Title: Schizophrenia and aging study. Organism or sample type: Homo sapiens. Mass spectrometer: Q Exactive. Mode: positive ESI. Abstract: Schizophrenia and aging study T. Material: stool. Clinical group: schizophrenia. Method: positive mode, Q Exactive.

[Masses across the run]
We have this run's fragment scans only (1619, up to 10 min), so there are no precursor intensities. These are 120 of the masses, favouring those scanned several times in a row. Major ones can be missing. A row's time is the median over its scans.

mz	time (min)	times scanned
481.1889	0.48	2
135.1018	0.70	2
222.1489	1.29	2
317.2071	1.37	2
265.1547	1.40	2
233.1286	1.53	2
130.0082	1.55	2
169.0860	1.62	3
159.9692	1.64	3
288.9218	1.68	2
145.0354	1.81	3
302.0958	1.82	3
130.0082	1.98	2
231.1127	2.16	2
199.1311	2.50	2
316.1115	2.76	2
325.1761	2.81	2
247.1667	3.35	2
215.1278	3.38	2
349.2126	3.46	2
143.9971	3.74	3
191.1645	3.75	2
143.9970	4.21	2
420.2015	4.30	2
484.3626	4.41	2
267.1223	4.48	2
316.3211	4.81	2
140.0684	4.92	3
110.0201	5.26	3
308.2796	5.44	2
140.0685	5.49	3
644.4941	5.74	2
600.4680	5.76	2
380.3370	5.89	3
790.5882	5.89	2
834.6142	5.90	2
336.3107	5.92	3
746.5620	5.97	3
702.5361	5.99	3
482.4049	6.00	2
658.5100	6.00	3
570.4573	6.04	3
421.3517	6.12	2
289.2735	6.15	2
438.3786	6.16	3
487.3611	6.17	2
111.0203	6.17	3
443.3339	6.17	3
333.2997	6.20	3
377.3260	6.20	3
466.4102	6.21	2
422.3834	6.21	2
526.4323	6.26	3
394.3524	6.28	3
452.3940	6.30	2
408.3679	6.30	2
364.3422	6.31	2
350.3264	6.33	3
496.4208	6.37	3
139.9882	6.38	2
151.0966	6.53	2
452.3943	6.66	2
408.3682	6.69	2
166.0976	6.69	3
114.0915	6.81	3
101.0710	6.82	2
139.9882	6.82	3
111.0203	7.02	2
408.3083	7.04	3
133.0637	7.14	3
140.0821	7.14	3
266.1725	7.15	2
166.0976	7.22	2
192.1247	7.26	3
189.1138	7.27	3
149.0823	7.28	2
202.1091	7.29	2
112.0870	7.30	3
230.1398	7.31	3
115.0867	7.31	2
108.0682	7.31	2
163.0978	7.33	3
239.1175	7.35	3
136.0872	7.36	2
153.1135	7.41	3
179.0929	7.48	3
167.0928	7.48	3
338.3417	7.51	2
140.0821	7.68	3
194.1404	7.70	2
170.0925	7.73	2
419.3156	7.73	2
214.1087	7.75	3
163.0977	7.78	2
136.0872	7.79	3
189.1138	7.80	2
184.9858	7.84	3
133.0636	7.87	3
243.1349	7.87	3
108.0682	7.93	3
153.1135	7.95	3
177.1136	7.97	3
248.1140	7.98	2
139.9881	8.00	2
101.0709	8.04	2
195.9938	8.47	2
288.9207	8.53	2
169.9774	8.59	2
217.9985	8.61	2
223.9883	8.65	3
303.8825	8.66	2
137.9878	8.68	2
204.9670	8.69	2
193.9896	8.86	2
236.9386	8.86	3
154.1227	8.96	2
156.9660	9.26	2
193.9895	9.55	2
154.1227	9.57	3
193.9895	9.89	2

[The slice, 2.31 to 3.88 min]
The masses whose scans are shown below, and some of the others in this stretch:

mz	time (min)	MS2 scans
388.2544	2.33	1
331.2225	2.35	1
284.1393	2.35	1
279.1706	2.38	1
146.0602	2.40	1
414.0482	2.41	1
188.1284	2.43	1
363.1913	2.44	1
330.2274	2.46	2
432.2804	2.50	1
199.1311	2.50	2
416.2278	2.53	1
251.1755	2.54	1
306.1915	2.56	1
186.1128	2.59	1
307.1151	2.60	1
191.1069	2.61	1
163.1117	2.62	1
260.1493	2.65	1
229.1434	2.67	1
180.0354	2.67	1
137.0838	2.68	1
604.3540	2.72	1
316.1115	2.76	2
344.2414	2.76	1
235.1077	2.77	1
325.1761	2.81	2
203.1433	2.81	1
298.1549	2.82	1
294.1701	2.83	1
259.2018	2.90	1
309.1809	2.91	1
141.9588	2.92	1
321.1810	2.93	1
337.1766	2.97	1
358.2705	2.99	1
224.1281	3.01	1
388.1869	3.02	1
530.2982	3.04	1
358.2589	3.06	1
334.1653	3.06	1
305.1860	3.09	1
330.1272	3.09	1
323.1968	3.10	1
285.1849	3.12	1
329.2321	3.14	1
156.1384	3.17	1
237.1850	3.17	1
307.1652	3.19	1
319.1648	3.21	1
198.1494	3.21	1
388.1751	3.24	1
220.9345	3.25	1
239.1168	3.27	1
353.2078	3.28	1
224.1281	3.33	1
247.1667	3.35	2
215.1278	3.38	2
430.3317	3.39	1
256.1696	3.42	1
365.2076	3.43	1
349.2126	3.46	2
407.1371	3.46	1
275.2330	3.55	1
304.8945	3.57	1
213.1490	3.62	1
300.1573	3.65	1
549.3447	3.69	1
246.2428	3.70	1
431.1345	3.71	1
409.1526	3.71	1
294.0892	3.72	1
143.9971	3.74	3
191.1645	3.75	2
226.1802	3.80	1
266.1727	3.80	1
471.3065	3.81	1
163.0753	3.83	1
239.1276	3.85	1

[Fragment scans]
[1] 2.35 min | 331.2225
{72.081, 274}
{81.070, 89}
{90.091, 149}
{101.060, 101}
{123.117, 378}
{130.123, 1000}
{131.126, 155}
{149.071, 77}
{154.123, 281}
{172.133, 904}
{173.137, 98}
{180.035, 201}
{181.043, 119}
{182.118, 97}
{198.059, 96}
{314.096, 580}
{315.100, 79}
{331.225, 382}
C16H31N2O5+; most likely C16H30N2O5 as [M+H]+. No structure assigned. This scan alone may not settle the call. (p = 0.89).
Assigned peaks:
72.081 C4H10N+
81.070 C6H9+
90.091 C4H12NO+
101.060 C5H9O2+
123.117 C9H15+
130.123 C7H16NO+
149.071 C8H9N2O+
154.123 C9H16NO+
172.133 C9H18NO2+
182.118 C10H16NO2+
331.225 precursor

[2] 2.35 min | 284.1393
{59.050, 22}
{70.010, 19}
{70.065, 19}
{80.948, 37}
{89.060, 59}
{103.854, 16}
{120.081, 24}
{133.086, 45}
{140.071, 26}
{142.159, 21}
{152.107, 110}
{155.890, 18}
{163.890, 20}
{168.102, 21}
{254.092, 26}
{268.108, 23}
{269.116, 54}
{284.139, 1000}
Best ion formula, uncertain: C16H18N3O2+. (p = 0.80).
Possible structures for C16H17N3O2 [M+H]+ (probability):
COc1ccc(N(C)c2nc(C)nc3oc(C)cc23)cc1: 0.13
other: 0.87
Assigned peaks:
59.050 C3H7O+
70.065 C4H8N+
120.081 C8H10N+
140.071 C7H10NO2+
152.107 C9H14NO+
168.102 C9H14NO2+
254.092 C14H12N3O2+ (loss of C2H6)
268.108 C15H14N3O2+ (loss of CH4)
269.116 C15H15N3O2+•
284.139 precursor

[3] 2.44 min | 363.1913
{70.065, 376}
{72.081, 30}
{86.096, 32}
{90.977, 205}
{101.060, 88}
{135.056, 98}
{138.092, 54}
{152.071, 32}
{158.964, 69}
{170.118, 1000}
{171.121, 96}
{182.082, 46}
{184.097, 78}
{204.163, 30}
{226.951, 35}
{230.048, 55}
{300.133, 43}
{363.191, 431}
C19H27N2O5+; most likely C19H26N2O5 as [M+H]+. No structure assigned. (p = 0.79).
Assigned peaks:
70.065 C4H8N+
101.060 C5H9O2+
135.056 C7H7N2O+
138.092 C8H12NO+
170.118 C9H16NO2+
182.082 C9H12NO3+
184.097 C9H14NO3+
363.191 precursor

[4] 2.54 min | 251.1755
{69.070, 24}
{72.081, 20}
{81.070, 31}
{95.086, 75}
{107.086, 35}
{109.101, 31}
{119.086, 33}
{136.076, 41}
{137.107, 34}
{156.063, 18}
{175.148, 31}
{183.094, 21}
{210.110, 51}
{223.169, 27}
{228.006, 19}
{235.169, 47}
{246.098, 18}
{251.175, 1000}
Best ion formula, uncertain: C14H23N2O2+. (p = 0.70).
Possible structures for C14H22N2O2 [M+H]+ (probability):
N-(3-acetamido-1-adamantyl)acetamide, CC(=O)NC12CC3CC(C1)CC(NC(C)=O)(C3)C2: 0.13
other: 0.87
Assigned peaks:
69.070 C5H9+
72.081 C4H10N+
81.070 C6H9+
95.086 C7H11+
107.086 C8H11+
109.101 C8H13+
119.086 C9H11+
136.076 C8H10NO+
137.107 C8H13N2+
175.148 C13H19+ (loss of CH4N2O2)
251.175 precursor

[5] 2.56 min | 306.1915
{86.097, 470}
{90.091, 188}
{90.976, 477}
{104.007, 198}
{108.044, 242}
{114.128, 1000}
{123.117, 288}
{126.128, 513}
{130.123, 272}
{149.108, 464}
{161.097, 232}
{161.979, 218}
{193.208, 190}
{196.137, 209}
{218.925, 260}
Tentatively amiprilose, CN(C)CCCOC1C(C(O)CO)OC2OC(C)(C)OC21 or a related isomer (C14H27NO6, [M+H]+). This scan alone may not settle the call. (p = 0.59).
Possible structures for C14H27NO6 [M+H]+ (probability):
amiprilose, CN(C)CCCOC1C(C(O)CO)OC2OC(C)(C)OC21: 0.31
other: 0.69
Assigned peaks:
86.097 C5H12N+
90.091 C4H12NO+
108.044 C6H6NO+
114.128 C7H16N+
123.117 C9H15+
126.128 C8H16N+
130.123 C7H16NO+
161.097 C11H13O+

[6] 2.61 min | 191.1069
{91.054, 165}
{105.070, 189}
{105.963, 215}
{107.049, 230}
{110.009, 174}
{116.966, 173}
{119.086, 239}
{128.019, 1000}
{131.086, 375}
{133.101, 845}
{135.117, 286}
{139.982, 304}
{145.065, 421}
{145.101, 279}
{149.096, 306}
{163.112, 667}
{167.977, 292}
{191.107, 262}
Best ion formula, uncertain: C12H15O2+. (p = 0.79).
Assigned peaks:
91.054 C7H7+
105.070 C8H9+ (loss of C4H6O2)
107.049 C7H7O+ (loss of C5H8O)
119.086 C9H11+ (loss of C3H4O2)
131.086 C10H11+ (loss of C2H4O2)
133.101 C10H13+ (loss of C2H2O2)
135.117 C10H15+ (loss of C2O2)
145.065 C10H9O+ (loss of C2H6O)
145.101 C11H13+ (loss of CH2O2)
149.096 C10H13O+ (loss of C2H2O)
163.112 C11H15O+ (loss of CO)
191.107 precursor

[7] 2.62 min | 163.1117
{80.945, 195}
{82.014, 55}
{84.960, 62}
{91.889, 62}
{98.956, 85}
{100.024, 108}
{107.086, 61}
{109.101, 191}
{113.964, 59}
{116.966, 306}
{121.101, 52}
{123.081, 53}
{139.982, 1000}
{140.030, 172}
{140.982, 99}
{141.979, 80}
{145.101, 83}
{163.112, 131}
Best ion formula, uncertain: C11H15O+. Much of the strong signal is not assigned to this ion.

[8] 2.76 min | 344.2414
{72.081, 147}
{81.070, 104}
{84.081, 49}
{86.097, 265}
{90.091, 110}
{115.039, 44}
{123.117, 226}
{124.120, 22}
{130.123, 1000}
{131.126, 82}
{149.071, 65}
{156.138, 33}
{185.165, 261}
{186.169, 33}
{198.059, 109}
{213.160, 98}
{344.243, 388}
C18H34NO5+; most likely C18H33NO5 as [M+H]+. No structure assigned. (p = 0.89).
Assigned peaks:
72.081 C4H10N+
81.070 C6H9+
84.081 C5H10N+
86.097 C5H12N+
90.091 C4H12NO+
115.039 C5H7O3+
123.117 C9H15+
130.123 C7H16NO+
344.243 precursor

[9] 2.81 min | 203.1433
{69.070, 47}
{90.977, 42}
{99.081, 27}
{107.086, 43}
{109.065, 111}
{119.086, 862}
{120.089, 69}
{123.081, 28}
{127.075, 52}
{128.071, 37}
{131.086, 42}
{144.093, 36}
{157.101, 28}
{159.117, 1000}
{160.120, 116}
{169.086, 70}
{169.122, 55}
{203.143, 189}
The ion is C14H19O+. (p = 0.98).
Assigned peaks:
69.070 C5H9+
107.086 C8H11+ (loss of C6H8O)
109.065 C7H9O+ (loss of C7H10)
119.086 C9H11+ (loss of C5H8O)
131.086 C10H11+ (loss of C4H8O)
159.117 C12H15+ (loss of C2H4O)
203.143 precursor

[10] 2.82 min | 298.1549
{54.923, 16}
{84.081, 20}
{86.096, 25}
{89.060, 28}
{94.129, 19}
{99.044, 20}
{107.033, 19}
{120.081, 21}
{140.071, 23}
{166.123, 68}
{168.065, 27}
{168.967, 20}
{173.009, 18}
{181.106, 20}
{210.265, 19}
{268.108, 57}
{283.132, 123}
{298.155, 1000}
C17H20N3O2+; most likely C17H19N3O2 as [M+H]+. No structure assigned. (p = 0.80).
Assigned peaks:
84.081 C5H10N+
86.096 C5H12N+
99.044 C5H7O2+
120.081 C8H10N+
140.071 C7H10NO2+
166.123 C10H16NO+
268.108 C15H14N3O2+ (loss of C2H6)
283.132 C16H17N3O2+•
298.155 precursor

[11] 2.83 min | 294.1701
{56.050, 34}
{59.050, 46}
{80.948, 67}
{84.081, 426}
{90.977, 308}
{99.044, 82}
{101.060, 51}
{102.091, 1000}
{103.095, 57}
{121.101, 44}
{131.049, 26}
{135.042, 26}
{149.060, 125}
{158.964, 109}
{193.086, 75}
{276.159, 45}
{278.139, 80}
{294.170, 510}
The ion is C16H24NO4+. (p = 1.00).
Assigned peaks:
59.050 C3H7O+
84.081 C5H10N+
99.044 C5H7O2+
101.060 C5H9O2+
102.091 C5H12NO+
121.101 C9H13+
149.060 C9H9O2+
193.086 C11H13O3+
276.159 C16H22NO3+ (loss of H2O)
278.139 C15H20NO4+ (loss of CH4)
294.170 precursor

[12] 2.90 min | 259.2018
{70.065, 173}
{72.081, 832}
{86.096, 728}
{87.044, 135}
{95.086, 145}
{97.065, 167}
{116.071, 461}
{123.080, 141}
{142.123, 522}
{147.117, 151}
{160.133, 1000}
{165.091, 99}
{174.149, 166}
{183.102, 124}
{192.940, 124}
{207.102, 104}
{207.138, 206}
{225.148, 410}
C13H27N2O3+; most likely C13H26N2O3 as [M+H]+. No structure assigned. (p = 0.83). Class: Carboxylic acids and derivatives.
Assigned peaks:
70.065 C4H8N+
72.081 C4H10N+
86.096 C5H12N+
87.044 C4H7O2+
95.086 C7H11+
97.065 C6H9O+
116.071 C5H10NO2+
123.080 C8H11O+
142.123 C8H16NO+
147.117 C11H15+
160.133 C8H18NO2+ (loss of C5H9NO)
174.149 C9H20NO2+ (loss of C4H7NO)

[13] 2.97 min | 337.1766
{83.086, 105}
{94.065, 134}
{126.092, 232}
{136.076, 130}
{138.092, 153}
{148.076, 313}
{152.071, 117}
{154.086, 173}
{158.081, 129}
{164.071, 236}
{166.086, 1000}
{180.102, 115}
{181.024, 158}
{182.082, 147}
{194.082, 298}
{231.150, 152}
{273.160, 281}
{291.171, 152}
C17H25N2O5+; most likely C17H24N2O5 as [M+H]+. No structure assigned. (p = 0.80).
Assigned peaks:
83.086 C6H11+
94.065 C6H8N+
126.092 C7H12NO+
136.076 C8H10NO+
138.092 C8H12NO+
148.076 C9H10NO+
152.071 C8H10NO2+
154.086 C8H12NO2+
158.081 C7H12NO3+
164.071 C9H10NO2+
166.086 C9H12NO2+
180.102 C10H14NO2+
181.024 C7H5N2O4+
182.082 C9H12NO3+
194.082 C10H12NO3+
231.150 C14H19N2O+
273.160 C16H21N2O2+ (loss of CH2O2 + H2O)
291.171 C16H23N2O3+ (loss of CH2O2)

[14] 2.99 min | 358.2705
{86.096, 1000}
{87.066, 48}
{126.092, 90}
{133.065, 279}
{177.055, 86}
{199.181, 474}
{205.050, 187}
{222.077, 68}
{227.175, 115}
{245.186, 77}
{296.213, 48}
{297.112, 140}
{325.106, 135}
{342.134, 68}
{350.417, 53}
C18H36N3O4+; most likely C18H35N3O4 as [M+H]+. No structure assigned. (p = 0.93).
Assigned peaks:
86.096 C5H12N+
126.092 C7H12NO+
133.065 C9H9O+
177.055 C10H9O3+
199.181 C11H23N2O+
227.175 C12H23N2O2+
245.186 C12H25N2O3+

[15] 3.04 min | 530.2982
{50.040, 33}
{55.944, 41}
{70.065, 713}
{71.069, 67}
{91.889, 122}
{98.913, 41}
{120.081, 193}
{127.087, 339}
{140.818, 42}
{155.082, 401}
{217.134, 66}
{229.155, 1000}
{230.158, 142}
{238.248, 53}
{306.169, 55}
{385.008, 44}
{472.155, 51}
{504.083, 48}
C27H40N5O6+; most likely C27H39N5O6 as [M+H]+. No structure assigned. (p = 0.96).
Possible structures for C27H39N5O6 [M+H]+ (probability):
CCC(C)C(NC(=O)C1CCCN1C(=O)C(Cc1ccccc1)NC(=O)C1CCCN1C(=O)CN)C(=O)O: 0.49
CC(C)CC(NC(=O)C1CCCN1C(=O)C(Cc1ccccc1)NC(=O)C1CCCN1C(=O)CN)C(=O)O: 0.21
other: 0.30
Assigned peaks:
70.065 C4H8N+
120.081 C8H10N+
127.087 C6H11N2O+
155.082 C7H11N2O2+
217.134 C13H17N2O+
229.155 C11H21N2O3+

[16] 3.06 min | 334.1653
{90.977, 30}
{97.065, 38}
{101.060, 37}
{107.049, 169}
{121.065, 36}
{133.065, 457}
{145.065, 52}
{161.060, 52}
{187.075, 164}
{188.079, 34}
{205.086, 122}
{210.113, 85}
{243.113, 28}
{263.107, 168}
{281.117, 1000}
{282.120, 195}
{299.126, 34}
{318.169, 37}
C18H24NO5+; most likely C18H20O5 as [M+NH4]+. No structure assigned. (p = 0.97).
Assigned peaks:
107.049 C7H7O+
133.065 C9H9O+
145.065 C10H9O+
161.060 C10H9O2+
187.075 C12H11O2+
205.086 C12H13O3+
210.113 C11H16NO3+
263.107 C18H15O2+
281.117 C18H17O3+ (loss of 2 H2O + NH3)

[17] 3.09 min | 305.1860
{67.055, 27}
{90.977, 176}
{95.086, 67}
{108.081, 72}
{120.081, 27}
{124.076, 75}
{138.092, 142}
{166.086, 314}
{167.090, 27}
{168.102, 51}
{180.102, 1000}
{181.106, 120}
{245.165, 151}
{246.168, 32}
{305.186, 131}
The ion is C17H25N2O3+. (p = 0.98).
Assigned peaks:
95.086 C7H11+
108.081 C7H10N+
124.076 C7H10NO+
138.092 C8H12NO+
166.086 C9H12NO2+
168.102 C9H14NO2+
180.102 C10H14NO2+
245.165 C15H21N2O+ (loss of C2H4O2)
305.186 precursor

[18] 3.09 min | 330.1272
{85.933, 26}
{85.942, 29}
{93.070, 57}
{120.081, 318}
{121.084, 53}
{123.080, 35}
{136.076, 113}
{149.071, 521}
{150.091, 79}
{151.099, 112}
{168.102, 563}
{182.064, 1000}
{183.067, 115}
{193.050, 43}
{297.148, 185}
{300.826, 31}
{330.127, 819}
C17H19N3O2S, seen as [M+H]+. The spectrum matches Ufiprazole, COc1ccc2nc(SCc3ncc(C)c(OC)c3C)[nH]c2c1 (MSI level 2).
Assigned peaks:
120.081 C8H10N+
136.076 C8H10NO+
149.071 C8H9N2O+
150.091 C9H12NO+
151.099 C9H13NO+•
168.102 C9H14NO2+
182.064 C9H12NOS+
297.148 C17H19N3O2+•
330.127 precursor

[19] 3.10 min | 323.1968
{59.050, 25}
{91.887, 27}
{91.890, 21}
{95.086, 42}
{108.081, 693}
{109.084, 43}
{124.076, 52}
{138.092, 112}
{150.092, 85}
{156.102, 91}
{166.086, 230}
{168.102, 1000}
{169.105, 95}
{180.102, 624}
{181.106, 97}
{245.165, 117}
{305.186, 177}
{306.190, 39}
Best ion formula, uncertain: C17H27N2O4+. (p = 0.64).
Assigned peaks:
95.086 C7H11+
108.081 C7H10N+
124.076 C7H10NO+
138.092 C8H12NO+
150.092 C9H12NO+
156.102 C8H14NO2+
166.086 C9H12NO2+
168.102 C9H14NO2+
180.102 C10H14NO2+
245.165 C15H21N2O+ (loss of C2H6O3)
305.186 C17H25N2O3+ (loss of H2O)

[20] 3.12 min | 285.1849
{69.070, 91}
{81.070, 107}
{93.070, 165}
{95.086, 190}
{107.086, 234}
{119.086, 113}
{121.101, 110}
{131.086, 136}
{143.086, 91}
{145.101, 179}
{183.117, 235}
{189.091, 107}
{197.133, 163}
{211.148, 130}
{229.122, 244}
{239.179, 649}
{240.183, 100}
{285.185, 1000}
The ion is C19H25O2+. (p = 1.00).
Assigned peaks:
69.070 C5H9+
81.070 C6H9+
93.070 C7H9+
95.086 C7H11+
107.086 C8H11+
119.086 C9H11+
121.101 C9H13+
131.086 C10H11+
143.086 C11H11+
145.101 C11H13+
183.117 C14H15+
189.091 C12H13O2+ (loss of C7H12)
197.133 C15H17+ (loss of C4H8O2)
211.148 C16H19+ (loss of C3H6O2)
229.122 C15H17O2+ (loss of C4H8)
239.179 C18H23+ (loss of CH2O2)
285.185 precursor

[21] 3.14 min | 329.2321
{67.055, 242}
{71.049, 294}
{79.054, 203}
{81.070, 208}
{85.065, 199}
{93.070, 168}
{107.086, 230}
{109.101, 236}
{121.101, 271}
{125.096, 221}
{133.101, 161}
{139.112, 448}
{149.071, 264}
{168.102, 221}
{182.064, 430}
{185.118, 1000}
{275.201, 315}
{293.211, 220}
The ion is C18H33O5+. (p = 0.94).
Assigned peaks:
67.055 C5H7+
71.049 C4H7O+
79.054 C6H7+
81.070 C6H9+
85.065 C5H9O+
93.070 C7H9+
107.086 C8H11+
109.101 C8H13+
121.101 C9H13+
125.096 C8H13O+
133.101 C10H13+
139.112 C9H15O+
185.118 C10H17O3+
275.201 C18H27O2+ (loss of 3 H2O)
293.211 C18H29O3+ (loss of 2 H2O)

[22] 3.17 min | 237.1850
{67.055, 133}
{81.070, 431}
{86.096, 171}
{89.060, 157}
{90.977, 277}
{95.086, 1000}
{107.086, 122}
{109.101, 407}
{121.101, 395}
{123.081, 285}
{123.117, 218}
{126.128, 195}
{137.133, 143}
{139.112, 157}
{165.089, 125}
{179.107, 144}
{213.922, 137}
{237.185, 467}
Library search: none. Formula: undetermined. By mass alone: 139.112 C9H15O+, 137.133 C10H17+, 123.117 C9H15+, 123.081 C8H11O+, 121.101 C9H13+, 109.101 C8H13+, 107.086 C8H11+, 95.086 C7H11+, 89.060 C4H9O2+, 86.096 C5H12N+, 81.070 C6H9+, 67.055 C5H7+.

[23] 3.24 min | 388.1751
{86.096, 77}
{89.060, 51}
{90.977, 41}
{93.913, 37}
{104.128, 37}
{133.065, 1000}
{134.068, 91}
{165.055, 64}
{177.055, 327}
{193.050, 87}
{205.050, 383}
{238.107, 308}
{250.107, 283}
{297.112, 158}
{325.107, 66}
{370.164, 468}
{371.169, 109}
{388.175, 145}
Best ion formula, uncertain: C21H26NO6+. (p = 0.79).
Assigned peaks:
86.096 C5H12N+
133.065 C9H9O+
165.055 C9H9O3+
177.055 C10H9O3+
193.050 C10H9O4+
205.050 C11H9O4+
238.107 C12H16NO4+
250.107 C13H16NO4+
297.112 C18H17O4+ (loss of C3H9NO2)
325.107 C19H17O5+
370.164 C21H24NO5+ (loss of H2O)
388.175 precursor

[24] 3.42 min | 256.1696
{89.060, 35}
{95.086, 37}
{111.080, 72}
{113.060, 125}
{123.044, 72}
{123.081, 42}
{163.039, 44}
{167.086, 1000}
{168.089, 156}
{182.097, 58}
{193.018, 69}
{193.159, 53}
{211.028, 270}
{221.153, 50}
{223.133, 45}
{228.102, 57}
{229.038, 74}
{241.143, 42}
Best ion formula, uncertain: C17H22NO+. (p = 0.72).
Assigned peaks:
111.080 C7H11O+
123.081 C8H11O+
167.086 C13H11+ (loss of C4H11NO)
182.097 C13H12N+ (loss of C4H10O)

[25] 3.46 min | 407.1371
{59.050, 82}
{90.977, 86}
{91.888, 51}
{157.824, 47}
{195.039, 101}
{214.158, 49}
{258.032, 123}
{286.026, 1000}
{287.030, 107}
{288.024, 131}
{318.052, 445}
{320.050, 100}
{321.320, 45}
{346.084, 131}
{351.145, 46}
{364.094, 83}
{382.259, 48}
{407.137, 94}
Likely Amlodipine metabolite M9, CCOC(=O)c1c(COCCN)nc(C)c(C(=O)OC)c1-c1ccccc1Cl (C20H23ClN2O5, [M+H]+). Much of the strong signal is not assigned to this ion.

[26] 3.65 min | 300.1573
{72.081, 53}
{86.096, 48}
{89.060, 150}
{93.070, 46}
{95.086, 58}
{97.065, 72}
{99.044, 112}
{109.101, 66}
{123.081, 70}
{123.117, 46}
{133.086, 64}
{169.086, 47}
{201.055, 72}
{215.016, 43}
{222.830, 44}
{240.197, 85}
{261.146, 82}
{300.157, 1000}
Best ion formula, uncertain: C16H23NNaO3+. (p = 0.61).
Possible structures for C16H23NO3 [M+Na]+ (probability):
3-(3,4-dimethoxyphenyl)-1-piperidin-1-ylpropan-1-one, COc1ccc(CCC(=O)N2CCCCC2)cc1OC: 0.11
1-(adamantane-1-carbonyl)pyrrolidine-2-carboxylic acid, O=C(O)C1CCCN1C(=O)C12CC3CC(CC(C3)C1)C2: 0.03
other: 0.86
Assigned peaks:
72.081 C4H10N+
86.096 C5H12N+
93.070 C7H9+
95.086 C7H11+
97.065 C6H9O+
99.044 C5H7O2+
109.101 C8H13+
123.081 C8H11O+
123.117 C9H15+
169.086 C9H13O3+
261.146 C14H22NaO3+ (loss of C2HN)
300.157 precursor

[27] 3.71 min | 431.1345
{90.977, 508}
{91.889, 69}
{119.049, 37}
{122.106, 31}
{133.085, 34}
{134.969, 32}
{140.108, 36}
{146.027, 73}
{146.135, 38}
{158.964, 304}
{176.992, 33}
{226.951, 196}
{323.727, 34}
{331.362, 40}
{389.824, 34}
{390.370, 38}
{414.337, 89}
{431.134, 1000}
The ion is C20H25ClN2NaO5+. Another ion of the same compound would help confirm this.

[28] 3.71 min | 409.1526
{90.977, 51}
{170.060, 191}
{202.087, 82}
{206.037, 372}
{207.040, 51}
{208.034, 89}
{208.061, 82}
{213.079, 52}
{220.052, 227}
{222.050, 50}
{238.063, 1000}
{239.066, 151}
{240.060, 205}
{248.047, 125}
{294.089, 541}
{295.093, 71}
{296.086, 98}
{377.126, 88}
C20H25ClN2O5, seen as [M+H]+; assigned to amlodipine, CCOC(=O)C1=C(COCCN)NC(C)=C(C(=O)OC)C1c1ccccc1Cl. (p = 0.99).
Possible structures for C20H25ClN2O5 [M+H]+ (probability):
amlodipine, CCOC(=O)C1=C(COCCN)NC(C)=C(C(=O)OC)C1c1ccccc1Cl: 0.99
other: 0.01
Assigned peaks:
170.060 C11H8NO+
202.087 C12H12NO2+
206.037 C11H9ClNO+
208.061 C10H10NO4+
213.079 C10H14ClN2O+
220.052 C12H11ClNO+
238.063 C12H13ClNO2+
248.047 C13H11ClNO2+
294.089 C15H17ClNO3+
377.126 C19H22ClN2O4+ (loss of CH4O)

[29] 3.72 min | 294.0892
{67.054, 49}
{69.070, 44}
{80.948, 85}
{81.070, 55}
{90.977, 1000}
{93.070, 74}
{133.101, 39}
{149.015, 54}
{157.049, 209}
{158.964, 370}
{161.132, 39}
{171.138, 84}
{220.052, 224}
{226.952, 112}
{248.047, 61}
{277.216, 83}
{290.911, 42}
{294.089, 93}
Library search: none. Formula: undetermined. By mass alone: 93.070 C7H9+, 81.070 C6H9+.

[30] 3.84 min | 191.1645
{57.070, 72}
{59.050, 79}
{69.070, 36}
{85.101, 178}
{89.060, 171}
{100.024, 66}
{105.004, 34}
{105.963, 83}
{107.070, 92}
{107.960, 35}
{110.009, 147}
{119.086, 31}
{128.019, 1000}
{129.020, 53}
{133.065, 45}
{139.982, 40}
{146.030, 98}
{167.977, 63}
C10H23O3+; most likely C10H22O3 as [M+H]+. No structure assigned. Much of the strong signal is not assigned to this ion.

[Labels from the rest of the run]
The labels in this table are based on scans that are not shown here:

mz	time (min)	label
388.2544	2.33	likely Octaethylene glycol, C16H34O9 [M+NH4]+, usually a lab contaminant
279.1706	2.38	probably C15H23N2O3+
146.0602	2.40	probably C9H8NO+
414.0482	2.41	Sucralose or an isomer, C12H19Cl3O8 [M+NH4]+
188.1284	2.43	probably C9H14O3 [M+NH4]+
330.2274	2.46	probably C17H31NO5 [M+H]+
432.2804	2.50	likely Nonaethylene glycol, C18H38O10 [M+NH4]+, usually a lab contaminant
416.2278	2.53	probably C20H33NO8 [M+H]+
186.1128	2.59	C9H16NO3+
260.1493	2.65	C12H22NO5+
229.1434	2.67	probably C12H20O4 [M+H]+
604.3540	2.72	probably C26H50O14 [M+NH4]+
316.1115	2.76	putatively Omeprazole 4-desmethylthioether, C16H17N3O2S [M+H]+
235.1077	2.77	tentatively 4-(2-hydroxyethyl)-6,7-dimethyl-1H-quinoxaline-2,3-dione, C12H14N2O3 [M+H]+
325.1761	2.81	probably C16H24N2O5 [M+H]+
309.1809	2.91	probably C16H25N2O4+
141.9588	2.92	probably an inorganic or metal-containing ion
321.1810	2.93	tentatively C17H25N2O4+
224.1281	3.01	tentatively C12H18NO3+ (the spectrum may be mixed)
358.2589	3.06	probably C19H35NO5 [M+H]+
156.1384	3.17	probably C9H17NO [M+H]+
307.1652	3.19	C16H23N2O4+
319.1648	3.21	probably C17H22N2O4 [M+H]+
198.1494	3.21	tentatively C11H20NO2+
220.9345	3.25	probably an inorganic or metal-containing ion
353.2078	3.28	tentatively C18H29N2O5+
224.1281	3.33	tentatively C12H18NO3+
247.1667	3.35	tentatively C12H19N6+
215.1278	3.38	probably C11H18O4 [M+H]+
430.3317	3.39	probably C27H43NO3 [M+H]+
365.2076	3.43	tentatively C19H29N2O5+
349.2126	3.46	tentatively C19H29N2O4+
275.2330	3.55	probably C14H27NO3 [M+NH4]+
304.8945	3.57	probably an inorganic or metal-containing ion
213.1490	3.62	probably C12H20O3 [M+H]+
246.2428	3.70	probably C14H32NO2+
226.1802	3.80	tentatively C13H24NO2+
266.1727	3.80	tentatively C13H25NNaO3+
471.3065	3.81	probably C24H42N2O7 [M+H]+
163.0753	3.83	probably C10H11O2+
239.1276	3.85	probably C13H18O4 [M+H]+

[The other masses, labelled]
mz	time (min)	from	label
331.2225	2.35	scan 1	probably C16H30N2O5 [M+H]+
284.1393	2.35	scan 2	tentatively C16H18N3O2+
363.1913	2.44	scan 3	probably C19H26N2O5 [M+H]+
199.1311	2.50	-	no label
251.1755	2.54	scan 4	tentatively C14H23N2O2+
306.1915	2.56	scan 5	tentatively amiprilose or an isomer, C14H27NO6 [M+H]+
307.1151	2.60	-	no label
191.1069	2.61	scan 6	tentatively C12H15O2+
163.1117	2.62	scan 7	tentatively C11H15O+ (the spectrum may be mixed)
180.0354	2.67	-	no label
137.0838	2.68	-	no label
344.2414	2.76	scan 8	probably C18H33NO5 [M+H]+
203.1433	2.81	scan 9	C14H19O+
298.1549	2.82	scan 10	probably C17H19N3O2 [M+H]+
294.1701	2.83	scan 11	C16H24NO4+
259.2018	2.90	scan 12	probably C13H26N2O3 [M+H]+
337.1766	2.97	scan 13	probably C17H24N2O5 [M+H]+
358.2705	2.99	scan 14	probably C18H35N3O4 [M+H]+
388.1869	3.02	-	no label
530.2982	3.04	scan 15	probably C27H39N5O6 [M+H]+
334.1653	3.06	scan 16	probably C18H20O5 [M+NH4]+
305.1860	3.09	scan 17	C17H25N2O3+
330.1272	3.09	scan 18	putatively Ufiprazole, C17H19N3O2S [M+H]+
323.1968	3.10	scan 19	tentatively C17H27N2O4+
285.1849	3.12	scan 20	C19H25O2+
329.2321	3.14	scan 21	C18H33O5+
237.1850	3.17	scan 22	no label
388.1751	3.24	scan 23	tentatively C21H26NO6+
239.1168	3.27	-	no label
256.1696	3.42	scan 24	tentatively C17H22NO+
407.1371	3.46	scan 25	likely Amlodipine metabolite M9, C20H23ClN2O5 [M+H]+ (the spectrum may be mixed)
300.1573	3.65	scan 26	tentatively C16H23NNaO3+
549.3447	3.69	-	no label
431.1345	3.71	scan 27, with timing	probably [M+Na]+ of the molecule that gives 409.1526 (amlodipine)
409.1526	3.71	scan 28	amlodipine, C20H25ClN2O5 [M+H]+
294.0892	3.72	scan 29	no label
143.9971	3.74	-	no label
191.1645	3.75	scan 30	probably C10H22O3 [M+H]+ (the spectrum may be mixed)

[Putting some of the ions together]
- At 3.71 min, 2 masses probably come from one molecule, amlodipine (C20H25ClN2O5): 409.1526 [M+H]+ and 431.1345 [M+Na]+.